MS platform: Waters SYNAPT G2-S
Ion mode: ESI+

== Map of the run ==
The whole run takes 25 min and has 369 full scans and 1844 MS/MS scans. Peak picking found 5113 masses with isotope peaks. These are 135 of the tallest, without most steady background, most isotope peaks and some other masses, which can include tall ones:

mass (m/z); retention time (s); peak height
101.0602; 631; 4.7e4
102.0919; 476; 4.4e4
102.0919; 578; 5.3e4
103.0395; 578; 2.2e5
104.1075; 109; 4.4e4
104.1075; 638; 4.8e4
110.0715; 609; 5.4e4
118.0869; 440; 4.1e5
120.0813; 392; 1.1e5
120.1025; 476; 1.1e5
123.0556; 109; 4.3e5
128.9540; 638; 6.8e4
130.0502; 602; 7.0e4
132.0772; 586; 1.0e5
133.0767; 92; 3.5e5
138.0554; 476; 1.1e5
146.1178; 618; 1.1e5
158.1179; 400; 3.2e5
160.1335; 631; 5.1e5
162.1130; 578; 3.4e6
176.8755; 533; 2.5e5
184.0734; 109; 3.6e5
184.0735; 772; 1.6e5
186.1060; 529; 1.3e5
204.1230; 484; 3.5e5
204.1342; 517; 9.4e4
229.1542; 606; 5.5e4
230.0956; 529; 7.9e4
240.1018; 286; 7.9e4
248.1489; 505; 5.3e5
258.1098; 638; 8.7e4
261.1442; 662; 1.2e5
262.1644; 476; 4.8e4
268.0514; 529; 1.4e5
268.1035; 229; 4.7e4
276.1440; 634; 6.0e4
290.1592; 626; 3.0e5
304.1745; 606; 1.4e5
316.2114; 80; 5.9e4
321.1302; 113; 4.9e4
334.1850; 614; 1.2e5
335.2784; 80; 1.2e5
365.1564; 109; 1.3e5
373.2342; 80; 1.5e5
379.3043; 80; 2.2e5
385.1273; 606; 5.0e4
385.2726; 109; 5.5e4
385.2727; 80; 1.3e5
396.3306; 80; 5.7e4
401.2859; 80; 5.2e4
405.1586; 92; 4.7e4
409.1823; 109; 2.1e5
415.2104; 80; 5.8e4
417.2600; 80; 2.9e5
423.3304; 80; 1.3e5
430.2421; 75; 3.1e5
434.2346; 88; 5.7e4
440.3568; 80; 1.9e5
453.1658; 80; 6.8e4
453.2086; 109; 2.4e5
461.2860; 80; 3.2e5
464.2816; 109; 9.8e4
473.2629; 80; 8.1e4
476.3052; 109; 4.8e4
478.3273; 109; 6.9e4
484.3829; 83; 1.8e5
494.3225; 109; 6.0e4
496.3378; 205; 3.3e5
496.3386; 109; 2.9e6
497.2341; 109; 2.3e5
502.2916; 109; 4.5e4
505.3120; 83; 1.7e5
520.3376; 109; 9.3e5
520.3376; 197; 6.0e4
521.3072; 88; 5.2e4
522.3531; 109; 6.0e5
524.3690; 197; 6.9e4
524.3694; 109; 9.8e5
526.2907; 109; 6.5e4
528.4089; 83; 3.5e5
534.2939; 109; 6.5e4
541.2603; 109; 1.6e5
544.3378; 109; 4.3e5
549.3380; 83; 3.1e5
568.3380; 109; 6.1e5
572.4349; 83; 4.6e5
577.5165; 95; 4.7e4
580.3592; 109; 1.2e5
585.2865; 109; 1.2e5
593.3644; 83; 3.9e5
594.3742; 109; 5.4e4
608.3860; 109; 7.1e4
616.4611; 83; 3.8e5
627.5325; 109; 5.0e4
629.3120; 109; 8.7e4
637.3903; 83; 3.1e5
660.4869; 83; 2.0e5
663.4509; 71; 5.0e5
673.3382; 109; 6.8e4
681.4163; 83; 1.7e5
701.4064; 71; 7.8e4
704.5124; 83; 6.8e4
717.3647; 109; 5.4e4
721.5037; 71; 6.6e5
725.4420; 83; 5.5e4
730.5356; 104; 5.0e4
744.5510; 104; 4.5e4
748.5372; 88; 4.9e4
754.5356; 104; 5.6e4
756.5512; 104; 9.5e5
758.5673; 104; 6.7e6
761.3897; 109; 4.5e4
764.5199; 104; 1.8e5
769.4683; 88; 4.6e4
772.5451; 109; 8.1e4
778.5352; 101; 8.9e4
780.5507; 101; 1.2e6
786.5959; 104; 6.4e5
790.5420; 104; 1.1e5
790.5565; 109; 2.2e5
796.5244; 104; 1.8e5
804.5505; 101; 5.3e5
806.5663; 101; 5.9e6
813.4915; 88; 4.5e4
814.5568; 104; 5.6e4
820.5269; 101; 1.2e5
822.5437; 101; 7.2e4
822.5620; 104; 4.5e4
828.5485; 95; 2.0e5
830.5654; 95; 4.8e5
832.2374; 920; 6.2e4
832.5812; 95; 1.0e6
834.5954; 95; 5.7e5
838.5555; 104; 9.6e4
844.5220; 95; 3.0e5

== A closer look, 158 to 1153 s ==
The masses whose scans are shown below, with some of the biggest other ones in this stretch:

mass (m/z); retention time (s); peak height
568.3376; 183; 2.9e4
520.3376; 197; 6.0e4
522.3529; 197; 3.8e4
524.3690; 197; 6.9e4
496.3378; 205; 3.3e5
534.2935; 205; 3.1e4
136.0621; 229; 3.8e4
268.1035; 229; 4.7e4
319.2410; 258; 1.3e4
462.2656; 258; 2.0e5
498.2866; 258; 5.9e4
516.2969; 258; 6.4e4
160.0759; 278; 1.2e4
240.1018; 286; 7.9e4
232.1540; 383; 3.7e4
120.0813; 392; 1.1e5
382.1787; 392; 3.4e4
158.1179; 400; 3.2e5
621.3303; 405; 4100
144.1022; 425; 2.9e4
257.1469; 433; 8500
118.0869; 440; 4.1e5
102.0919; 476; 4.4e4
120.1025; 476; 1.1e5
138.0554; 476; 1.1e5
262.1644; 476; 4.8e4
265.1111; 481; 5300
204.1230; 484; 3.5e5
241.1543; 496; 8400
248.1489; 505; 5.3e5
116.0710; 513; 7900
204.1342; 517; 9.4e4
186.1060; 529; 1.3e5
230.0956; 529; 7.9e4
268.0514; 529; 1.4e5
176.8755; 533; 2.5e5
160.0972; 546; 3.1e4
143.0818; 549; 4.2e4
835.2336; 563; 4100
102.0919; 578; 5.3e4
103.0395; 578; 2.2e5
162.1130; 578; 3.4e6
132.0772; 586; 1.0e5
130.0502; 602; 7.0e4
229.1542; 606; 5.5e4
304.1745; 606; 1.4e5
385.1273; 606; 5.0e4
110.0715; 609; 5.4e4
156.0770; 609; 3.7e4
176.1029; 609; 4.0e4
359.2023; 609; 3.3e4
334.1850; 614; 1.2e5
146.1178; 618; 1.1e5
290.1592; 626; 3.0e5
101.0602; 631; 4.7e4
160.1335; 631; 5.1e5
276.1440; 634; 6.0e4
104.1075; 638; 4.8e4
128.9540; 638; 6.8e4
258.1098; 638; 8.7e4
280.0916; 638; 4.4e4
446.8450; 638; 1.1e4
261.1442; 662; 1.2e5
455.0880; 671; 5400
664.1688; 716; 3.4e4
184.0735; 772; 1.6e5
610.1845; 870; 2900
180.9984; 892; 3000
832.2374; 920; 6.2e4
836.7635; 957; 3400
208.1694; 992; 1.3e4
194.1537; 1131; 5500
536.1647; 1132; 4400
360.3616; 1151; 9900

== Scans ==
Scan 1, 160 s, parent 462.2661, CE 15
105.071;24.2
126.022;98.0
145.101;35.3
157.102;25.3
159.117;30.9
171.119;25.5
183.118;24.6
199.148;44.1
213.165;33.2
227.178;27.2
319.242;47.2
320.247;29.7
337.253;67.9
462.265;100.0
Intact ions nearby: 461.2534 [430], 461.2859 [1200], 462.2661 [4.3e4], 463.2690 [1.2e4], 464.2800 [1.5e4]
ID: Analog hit: Taurodeoxycholic acid | CC(CCC(=O)NCCS(=O)(=O)O)C1CCC2C3CCC4CC(O)CCC4(C)C3CC(O)C12C | [M+H-2H2O]+ | delta -2.0157 | -H2. (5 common, 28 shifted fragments) That gives C26H40NO4S+. The scaffold is a hypothesis.
Assigned peaks: 462.265 = C26H40NO4S+ (precursor); 337.253 = C24H33O+ (C2H7NO3S lost); 319.242 = C24H31+; 213.165 = C16H21+; 199.148 = C15H19+; 183.118 = C14H15+; 159.117 = C12H15+; 157.102 = C12H13+; 145.101 = C11H13+; 126.022 = C2H8NO3S+; 105.071 = C8H9+

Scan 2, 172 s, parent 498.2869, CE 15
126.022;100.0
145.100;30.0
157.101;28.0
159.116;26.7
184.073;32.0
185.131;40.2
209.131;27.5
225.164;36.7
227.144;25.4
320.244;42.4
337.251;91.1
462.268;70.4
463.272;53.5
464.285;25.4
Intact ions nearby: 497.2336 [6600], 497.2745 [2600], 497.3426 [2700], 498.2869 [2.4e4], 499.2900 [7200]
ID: The ion is best explained as C26H44NO6S+.
Assigned peaks: 462.268 = C26H40NO4S+ (2 H2O lost); 337.251 = C24H33O+; 320.244 = C16H34NO5+ (C10H10OS lost); 227.144 = C16H19O+; 225.164 = C17H21+; 185.131 = C14H17+; 159.116 = C12H15+; 157.101 = C12H13+; 145.100 = C11H13+; 126.022 = C2H8NO3S+

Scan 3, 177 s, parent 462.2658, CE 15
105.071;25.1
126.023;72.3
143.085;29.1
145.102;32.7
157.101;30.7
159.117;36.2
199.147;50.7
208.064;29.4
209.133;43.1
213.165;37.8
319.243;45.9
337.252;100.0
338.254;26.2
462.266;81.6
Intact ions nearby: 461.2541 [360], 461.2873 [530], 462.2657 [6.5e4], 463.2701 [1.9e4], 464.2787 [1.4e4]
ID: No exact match. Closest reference: Taurodeoxycholic acid, CC(CCC(=O)NCCS(=O)(=O)O)C1CCC2C3CCC4CC(O)CCC4(C)C3CC(O)C12C ([M+H-2H2O]+ 464.2829), shifted by -2.0157 (-H2). (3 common, 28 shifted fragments) Ion formula C26H40NO4S+. The scaffold is a hypothesis.
Assigned peaks: 462.266 = C26H40NO4S+ (precursor); 337.252 = C24H33O+ (C2H7NO3S lost); 319.243 = C24H31+; 213.165 = C16H21+; 209.133 = C16H17+; 208.064 = C7H14NO4S+; 199.147 = C15H19+; 159.117 = C12H15+; 157.101 = C12H13+; 145.102 = C11H13+; 143.085 = C11H11+; 126.023 = C2H8NO3S+; 105.071 = C8H9+

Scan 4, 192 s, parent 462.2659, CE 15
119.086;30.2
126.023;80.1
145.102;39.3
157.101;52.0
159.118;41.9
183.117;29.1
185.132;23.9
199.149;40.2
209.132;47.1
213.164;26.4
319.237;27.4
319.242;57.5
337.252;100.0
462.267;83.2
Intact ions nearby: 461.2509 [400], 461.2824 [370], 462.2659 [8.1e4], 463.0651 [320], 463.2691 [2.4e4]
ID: Level 3: related to the [M+H-2H2O]+ ion of Taurodeoxycholic acid, CC(CCC(=O)NCCS(=O)(=O)O)C1CCC2C3CCC4CC(O)CCC4(C)C3CC(O)C12C, with -H2 (-2.0157 Da). (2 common, 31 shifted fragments) Ion formula C26H40NO4S+. The link is tentative.
Assigned peaks: 462.267 = C26H40NO4S+ (precursor); 337.252 = C24H33O+ (C2H7NO3S lost); 319.242 = C24H31+; 213.164 = C16H21+; 209.132 = C16H17+; 199.149 = C15H19+; 185.132 = C14H17+; 183.117 = C14H15+; 159.118 = C12H15+; 157.101 = C12H13+; 145.102 = C11H13+; 126.023 = C2H8NO3S+; 119.086 = C9H11+

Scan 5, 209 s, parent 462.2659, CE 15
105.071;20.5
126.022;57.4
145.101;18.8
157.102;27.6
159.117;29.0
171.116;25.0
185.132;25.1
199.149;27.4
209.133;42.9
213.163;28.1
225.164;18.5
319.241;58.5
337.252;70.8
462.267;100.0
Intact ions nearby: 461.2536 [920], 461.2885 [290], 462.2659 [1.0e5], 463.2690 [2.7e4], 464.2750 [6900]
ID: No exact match. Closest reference: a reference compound, CC(CCC(=O)NCCS(=O)(=O)O)C1CCC2C3CCC4CCCCC4(C)C3CC(O)C12C ([M+H-H2O]+ 466.2986), shifted by -4.0313 (-H4). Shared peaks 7, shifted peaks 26. That gives C26H40NO4S+. Treat the relationship as a lead only.
Assigned peaks: 462.267 = C26H40NO4S+ (precursor); 337.252 = C24H33O+ (C2H7NO3S lost); 319.241 = C24H31+; 225.164 = C17H21+; 213.163 = C16H21+; 209.133 = C16H17+; 199.149 = C15H19+; 185.132 = C14H17+; 171.116 = C13H15+; 159.117 = C12H15+; 157.102 = C12H13+; 145.101 = C11H13+; 126.022 = C2H8NO3S+; 105.071 = C8H9+

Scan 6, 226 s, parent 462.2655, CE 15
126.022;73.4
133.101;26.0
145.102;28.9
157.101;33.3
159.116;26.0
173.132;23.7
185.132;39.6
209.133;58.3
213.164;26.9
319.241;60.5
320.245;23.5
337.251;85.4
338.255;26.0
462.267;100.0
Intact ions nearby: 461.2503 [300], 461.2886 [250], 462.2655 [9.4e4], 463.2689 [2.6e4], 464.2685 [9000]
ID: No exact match. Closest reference: Taurodeoxycholic acid, CC(CCC(=O)NCCS(=O)(=O)O)C1CCC2C3CCC4CC(O)CCC4(C)C3CC(O)C12C ([M+H-2H2O]+ 464.2829), shifted by -2.0157 (-H2). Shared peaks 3, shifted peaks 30. That gives C26H40NO4S+. The link is tentative.
Assigned peaks: 462.267 = C26H40NO4S+ (precursor); 337.251 = C24H33O+ (C2H7NO3S lost); 319.241 = C24H31+; 213.164 = C16H21+; 209.133 = C16H17+; 185.132 = C14H17+; 173.132 = C13H17+; 157.101 = C12H13+; 145.102 = C11H13+; 133.101 = C10H13+; 126.022 = C2H8NO3S+

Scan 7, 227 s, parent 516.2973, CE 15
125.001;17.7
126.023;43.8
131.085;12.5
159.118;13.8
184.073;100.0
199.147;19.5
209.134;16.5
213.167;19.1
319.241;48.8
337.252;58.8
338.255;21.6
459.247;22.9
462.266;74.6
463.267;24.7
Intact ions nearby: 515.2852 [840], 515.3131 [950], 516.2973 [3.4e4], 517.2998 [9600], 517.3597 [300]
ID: C26H46NO7S+ fits the precursor's mass; [M+H]+ of C26H45NO7S. Structure not assigned.
Assigned peaks: 337.252 = C24H33O+; 319.241 = C24H31+; 213.167 = C13H25S+; 209.134 = C16H17+; 159.118 = C12H15+; 131.085 = C10H11+; 126.023 = C2H8NO3S+

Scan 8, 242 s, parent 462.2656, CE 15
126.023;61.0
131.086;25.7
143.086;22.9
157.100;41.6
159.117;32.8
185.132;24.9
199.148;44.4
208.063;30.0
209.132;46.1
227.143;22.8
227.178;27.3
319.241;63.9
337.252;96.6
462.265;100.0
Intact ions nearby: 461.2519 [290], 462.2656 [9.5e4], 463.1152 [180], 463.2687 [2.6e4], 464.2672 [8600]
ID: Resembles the [M+H-2H2O]+ spectrum of Taurodeoxycholic acid (CC(CCC(=O)NCCS(=O)(=O)O)C1CCC2C3CCC4CC(O)CCC4(C)C3CC(O)C12C, m/z 464.2829); the precursor differs by -H2. (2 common, 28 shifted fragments) Ion formula C26H40NO4S+. The link is tentative.
Assigned peaks: 462.265 = C26H40NO4S+ (precursor); 337.252 = C24H33O+ (C2H7NO3S lost); 319.241 = C24H31+; 227.178 = C17H23+; 227.143 = C16H19O+; 209.132 = C16H17+; 208.063 = C7H14NO4S+; 199.148 = C15H19+; 185.132 = C14H17+; 159.117 = C12H15+; 157.100 = C12H13+; 143.086 = C11H11+; 131.086 = C10H11+; 126.023 = C2H8NO3S+

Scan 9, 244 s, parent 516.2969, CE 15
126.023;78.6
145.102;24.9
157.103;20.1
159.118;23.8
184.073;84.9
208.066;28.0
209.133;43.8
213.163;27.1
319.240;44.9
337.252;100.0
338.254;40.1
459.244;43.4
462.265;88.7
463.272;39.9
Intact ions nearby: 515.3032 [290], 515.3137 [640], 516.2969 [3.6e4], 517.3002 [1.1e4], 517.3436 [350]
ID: Level 3: C26H45NO7S | [M+H]+ | Taurocholic acid or isomer | CC(CCC(=O)NCCS(=O)(=O)O)C1CCC2C3C(O)CC4CC(O)CCC4(C)C3CC(O)C12C Alternative with the same formula: taurohyocholic acid (CC(CCC(=O)NCCS(=O)(=O)O)C1CCC2C3C(O)C(O)C4CC(O)CCC4(C)C3CCC12C). (Lipids and lipid-like molecules > Steroids and steroid derivatives).
Assigned peaks: 463.272 = C23H43O7S+ (C3H3N lost); 337.252 = C24H33O+; 213.163 = C16H21+; 209.133 = C16H17+; 159.118 = C12H15+; 145.102 = C11H13+; 126.023 = C2H8NO3S+

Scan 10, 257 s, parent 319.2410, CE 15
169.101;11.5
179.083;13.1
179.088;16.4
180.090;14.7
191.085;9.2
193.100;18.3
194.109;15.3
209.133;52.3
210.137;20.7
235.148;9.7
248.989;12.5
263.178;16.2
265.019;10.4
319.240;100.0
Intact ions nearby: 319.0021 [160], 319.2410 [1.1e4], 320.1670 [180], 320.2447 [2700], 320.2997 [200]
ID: This mass peaks at the same time as that of scan 7, which has this ion among its fragments, so it may be a piece formed before the scan. Going by this scan only: Best ion formula, uncertain: C24H31+. This ion alone may not settle the call.

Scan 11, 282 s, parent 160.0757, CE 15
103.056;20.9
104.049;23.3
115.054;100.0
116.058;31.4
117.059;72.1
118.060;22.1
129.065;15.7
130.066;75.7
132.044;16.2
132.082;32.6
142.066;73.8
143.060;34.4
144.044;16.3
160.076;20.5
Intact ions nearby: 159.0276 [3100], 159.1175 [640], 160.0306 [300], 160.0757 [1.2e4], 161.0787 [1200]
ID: Ion formula C10H10NO+; adduct and structure open. (p = 0.99).
Assigned peaks: 160.076 = C10H10NO+ (precursor); 144.044 = C9H6NO+ (CH4 lost); 142.066 = C10H8N+ (H2O lost); 132.082 = C9H10N+ (CO lost); 132.044 = C8H6NO+ (C2H4 lost); 130.066 = C9H8N+ (CH2O lost); 115.054 = C9H7+ (CH3NO lost); 104.049 = C7H6N+ (C3H4O lost)
Chance of each structure for C10H9NO [M+H]+: 8-Hydroxyquinaldine, Cc1ccc2cccc(O)c2n1, p=0.10; 4-aminonaphthalen-1-ol, Nc1ccc(O)c2ccccc12, p=0.04; 5-aminonaphthalen-1-ol, Nc1cccc2c(O)cccc12, p=0.03; something else, p=0.83

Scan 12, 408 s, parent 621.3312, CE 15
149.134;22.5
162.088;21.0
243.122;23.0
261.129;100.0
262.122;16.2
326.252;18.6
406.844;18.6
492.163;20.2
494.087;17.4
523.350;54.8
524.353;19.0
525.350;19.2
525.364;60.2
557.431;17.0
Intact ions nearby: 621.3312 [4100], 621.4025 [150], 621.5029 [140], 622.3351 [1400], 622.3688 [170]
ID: No confident match or formula.

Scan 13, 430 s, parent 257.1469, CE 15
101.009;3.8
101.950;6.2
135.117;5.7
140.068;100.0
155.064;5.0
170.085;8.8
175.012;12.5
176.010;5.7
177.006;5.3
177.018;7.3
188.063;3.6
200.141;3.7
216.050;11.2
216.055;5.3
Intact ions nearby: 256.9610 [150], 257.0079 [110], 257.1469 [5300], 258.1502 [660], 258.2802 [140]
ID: Ion formula C10H22N2NaO4+; adduct and structure open. This ion alone may not settle the call. (p = 0.95).
Assigned peaks: 140.068 = C5H11NNaO2+ (C5H11NO2 lost); 135.117 = C10H15+

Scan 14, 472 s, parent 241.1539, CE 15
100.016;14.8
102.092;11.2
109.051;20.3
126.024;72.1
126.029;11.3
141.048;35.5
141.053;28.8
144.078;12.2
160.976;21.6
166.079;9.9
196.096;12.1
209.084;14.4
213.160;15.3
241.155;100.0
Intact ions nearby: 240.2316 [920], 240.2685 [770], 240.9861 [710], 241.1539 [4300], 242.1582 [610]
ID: Losses from the precursor: CO to 213.160. Small ions: 102.092 C5H12NO+.

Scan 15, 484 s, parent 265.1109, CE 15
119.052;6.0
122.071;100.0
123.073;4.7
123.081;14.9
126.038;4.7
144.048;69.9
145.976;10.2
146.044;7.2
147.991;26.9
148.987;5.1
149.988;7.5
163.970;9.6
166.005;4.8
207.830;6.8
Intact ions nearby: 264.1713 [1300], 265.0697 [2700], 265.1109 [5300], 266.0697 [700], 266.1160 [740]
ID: Ion formula C12H17N4OS+; adduct and structure open. (p = 1.00).
Assigned peaks: 144.048 = C6H10NOS+ (C6H7N3 lost); 126.038 = C6H8NS+ (C6H9N3O lost); 123.081 = C8H11O+ (C4H6N4S lost); 122.071 = C6H8N3+ (C6H9NOS lost); 119.052 = C5H11OS+ (C7H6N4 lost)

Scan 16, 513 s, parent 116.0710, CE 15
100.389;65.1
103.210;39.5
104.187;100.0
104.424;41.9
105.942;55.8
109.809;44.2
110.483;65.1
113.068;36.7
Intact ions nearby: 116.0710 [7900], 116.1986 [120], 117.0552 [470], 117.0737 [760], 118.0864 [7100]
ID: Best ion formula, uncertain: C5H10NO2+. Possibly formed in the source. Much of the strong signal is not assigned to this ion.

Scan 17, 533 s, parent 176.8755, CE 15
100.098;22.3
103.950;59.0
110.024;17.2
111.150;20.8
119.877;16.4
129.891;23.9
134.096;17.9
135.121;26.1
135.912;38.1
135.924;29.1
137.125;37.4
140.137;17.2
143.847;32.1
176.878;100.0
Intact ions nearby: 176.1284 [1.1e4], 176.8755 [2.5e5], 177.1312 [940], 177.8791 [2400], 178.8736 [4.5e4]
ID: No confident match or formula.

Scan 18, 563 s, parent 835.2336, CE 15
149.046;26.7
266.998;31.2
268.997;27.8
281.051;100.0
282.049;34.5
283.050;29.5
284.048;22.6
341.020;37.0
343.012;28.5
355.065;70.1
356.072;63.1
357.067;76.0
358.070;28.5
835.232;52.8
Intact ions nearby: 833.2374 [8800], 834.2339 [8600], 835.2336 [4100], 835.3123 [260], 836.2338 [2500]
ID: Likely siloxane background ion. (p = 0.95)

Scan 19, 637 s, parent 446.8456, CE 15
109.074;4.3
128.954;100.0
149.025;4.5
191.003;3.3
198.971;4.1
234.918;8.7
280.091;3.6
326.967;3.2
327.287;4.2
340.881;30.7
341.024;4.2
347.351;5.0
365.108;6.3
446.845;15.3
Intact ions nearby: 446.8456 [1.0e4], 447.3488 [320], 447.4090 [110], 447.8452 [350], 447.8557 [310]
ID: Likely inorganic or metal-containing ion. (p = 0.80)

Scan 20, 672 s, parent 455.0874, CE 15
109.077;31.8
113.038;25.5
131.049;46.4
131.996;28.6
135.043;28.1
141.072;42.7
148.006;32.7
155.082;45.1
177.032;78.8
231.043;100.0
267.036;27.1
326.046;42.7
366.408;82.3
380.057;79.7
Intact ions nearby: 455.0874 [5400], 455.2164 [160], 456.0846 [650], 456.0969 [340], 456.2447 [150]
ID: Losses from the precursor: C2H5NO2 to 380.057, C5H7NO3 to 326.046. Small ions: 109.077 C6H9N2+.

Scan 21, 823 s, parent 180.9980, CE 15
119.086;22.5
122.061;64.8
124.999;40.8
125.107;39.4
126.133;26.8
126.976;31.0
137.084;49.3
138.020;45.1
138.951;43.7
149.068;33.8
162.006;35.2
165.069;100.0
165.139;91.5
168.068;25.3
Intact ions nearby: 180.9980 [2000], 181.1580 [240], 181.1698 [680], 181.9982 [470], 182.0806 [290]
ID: Losses from the precursor: C3H6 to 138.951. The spectrum may be mixed.

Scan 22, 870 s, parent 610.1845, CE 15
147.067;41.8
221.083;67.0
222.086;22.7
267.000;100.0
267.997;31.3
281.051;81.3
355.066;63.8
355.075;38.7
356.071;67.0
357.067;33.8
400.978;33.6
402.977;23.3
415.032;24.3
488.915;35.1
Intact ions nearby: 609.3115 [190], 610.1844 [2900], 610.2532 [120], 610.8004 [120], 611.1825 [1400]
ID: Likely siloxane background ion. (p = 0.95)

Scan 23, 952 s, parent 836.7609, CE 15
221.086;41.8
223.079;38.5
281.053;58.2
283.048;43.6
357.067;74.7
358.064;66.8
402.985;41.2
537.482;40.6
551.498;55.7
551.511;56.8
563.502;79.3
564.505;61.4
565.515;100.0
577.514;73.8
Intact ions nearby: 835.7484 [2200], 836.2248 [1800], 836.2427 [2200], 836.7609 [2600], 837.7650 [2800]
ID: Best ion formula, uncertain: C52H102NO6+. A better scan would help confirm this. The spectrum may be mixed.

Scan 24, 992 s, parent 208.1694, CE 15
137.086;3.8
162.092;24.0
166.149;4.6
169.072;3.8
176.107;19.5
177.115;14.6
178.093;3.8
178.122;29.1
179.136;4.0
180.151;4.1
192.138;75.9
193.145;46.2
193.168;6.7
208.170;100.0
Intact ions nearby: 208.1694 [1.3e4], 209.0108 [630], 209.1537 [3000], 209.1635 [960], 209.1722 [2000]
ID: Ion formula C13H22NO+; adduct and structure open. This ion alone may not settle the call. (p = 0.90).
Assigned peaks: 208.170 = C13H22NO+ (precursor); 192.138 = C12H18NO+ (CH4 lost); 178.122 = C11H16NO+ (C2H6 lost)

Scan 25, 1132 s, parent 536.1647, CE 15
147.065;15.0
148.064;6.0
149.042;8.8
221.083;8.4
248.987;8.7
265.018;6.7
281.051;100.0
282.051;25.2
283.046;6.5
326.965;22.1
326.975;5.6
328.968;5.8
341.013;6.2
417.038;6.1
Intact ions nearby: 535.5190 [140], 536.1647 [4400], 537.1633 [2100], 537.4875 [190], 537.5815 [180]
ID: Likely siloxane background ion. (p = 0.95)

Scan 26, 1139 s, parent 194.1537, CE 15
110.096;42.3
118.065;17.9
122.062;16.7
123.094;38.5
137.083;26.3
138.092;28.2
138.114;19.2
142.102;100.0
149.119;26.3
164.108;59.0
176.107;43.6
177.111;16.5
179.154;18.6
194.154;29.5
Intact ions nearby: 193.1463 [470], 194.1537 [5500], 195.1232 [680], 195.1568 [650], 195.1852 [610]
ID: Best ion formula, uncertain: C12H20NO+. Much of the strong signal is not assigned to this ion.

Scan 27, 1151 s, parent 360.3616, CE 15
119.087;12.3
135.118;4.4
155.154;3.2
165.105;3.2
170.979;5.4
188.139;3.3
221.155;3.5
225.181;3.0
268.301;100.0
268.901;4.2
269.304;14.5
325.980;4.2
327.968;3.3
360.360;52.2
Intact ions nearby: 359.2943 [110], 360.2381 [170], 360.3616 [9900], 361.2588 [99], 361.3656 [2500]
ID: [M]+ of C25H46N; a weak lead is Cetalkonium, CCCCCCCCCCCCCCCC[N+](C)(C)Cc1ccccc1 or something close to it. (p = 0.58). Likely class: Benzene and substituted derivatives.
Assigned peaks: 360.360 = C25H46N+ (precursor); 268.301 = C18H38N+ (C7H8 lost); 119.087 = C9H11+

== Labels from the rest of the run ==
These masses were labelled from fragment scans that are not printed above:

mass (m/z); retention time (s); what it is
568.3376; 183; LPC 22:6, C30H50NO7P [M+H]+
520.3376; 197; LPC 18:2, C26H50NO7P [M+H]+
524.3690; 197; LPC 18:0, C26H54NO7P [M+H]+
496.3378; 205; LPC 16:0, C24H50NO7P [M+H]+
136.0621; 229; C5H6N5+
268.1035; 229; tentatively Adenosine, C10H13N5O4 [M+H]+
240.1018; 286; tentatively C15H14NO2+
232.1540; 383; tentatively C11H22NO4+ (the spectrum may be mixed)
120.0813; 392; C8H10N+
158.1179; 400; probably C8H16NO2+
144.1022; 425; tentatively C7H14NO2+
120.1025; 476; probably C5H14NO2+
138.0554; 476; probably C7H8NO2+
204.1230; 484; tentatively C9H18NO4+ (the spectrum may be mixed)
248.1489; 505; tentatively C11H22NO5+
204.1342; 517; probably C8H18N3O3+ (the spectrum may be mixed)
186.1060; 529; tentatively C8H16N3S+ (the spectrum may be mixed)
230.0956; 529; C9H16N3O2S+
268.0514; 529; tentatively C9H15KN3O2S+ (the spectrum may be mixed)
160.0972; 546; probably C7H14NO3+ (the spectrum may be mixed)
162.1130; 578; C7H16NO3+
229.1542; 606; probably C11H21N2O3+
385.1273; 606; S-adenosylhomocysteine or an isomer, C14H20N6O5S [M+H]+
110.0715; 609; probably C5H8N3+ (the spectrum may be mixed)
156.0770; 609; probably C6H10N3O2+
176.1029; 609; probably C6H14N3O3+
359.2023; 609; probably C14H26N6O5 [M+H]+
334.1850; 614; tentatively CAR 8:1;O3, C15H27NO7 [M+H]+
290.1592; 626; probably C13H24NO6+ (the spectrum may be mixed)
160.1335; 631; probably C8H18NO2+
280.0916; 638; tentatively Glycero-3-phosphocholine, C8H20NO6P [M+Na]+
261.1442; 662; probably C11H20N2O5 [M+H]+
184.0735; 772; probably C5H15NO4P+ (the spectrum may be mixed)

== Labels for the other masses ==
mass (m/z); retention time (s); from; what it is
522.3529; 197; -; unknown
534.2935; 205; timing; probably [M+K]+ of the molecule that gives 496.3378 (LPC 16:0)
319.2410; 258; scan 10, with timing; C24H31+, probably an in-source fragment of the molecule that gives 516.2969 (tentatively Taurocholic acid or an isomer)
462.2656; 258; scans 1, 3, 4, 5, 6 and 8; C26H40NO4S+
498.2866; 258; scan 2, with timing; probably [M+H-H2O]+ of the molecule that gives 516.2969 (tentatively Taurocholic acid or an isomer)
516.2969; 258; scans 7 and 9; tentatively Taurocholic acid or an isomer, C26H45NO7S [M+H]+
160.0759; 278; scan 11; C10H10NO+
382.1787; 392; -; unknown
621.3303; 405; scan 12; unknown
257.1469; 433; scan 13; probably C10H22N2NaO4+
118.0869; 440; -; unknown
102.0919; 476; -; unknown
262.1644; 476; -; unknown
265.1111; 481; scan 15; C12H17N4OS+
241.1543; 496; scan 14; unknown
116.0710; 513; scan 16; tentatively C5H10NO2+ (the spectrum may be mixed)
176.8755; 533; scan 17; unknown
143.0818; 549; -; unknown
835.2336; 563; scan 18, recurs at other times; probably a siloxane background ion (perhaps background, or a peak's tail)
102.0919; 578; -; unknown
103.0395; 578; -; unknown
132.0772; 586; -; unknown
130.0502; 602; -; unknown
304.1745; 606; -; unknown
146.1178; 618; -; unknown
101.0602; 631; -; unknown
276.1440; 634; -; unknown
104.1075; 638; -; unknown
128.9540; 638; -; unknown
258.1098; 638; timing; probably [M+H]+ of the molecule that gives 280.0916 (tentatively Glycero-3-phosphocholine)
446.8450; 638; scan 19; probably an inorganic or metal-containing ion
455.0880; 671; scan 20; unknown
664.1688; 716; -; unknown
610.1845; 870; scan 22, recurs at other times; probably a siloxane background ion (perhaps background, or a peak's tail)
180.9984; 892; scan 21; unknown
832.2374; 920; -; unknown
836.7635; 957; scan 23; tentatively C52H102NO6+ (the spectrum may be mixed)
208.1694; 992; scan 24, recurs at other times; probably C13H22NO+ (perhaps background, or a peak's tail)
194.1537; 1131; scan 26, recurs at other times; tentatively C12H20NO+ (the spectrum may be mixed) (perhaps background, or a peak's tail)
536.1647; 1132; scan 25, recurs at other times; probably a siloxane background ion (perhaps background, or a peak's tail)
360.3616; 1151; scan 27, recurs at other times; tentatively Cetalkonium or an isomer, C25H46N [M]+, usually a lab contaminant (perhaps background, or a peak's tail)

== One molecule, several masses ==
- At 205 s, 2 masses probably come from one molecule, LPC 16:0 (C24H50NO7P): 496.3378 [M+H]+ and 534.2935 [M+K]+.
- At 258 s, 3 masses probably come from one molecule, tentatively Taurocholic acid or an isomer (C26H45NO7S): 516.2969 [M+H]+, 498.2866 [M+H-H2O]+ and 319.2410 fragment.
- At 638 s, 2 masses probably come from one molecule, tentatively Glycero-3-phosphocholine (C8H20NO6P): 280.0916 [M+Na]+ and 258.1098 [M+H]+.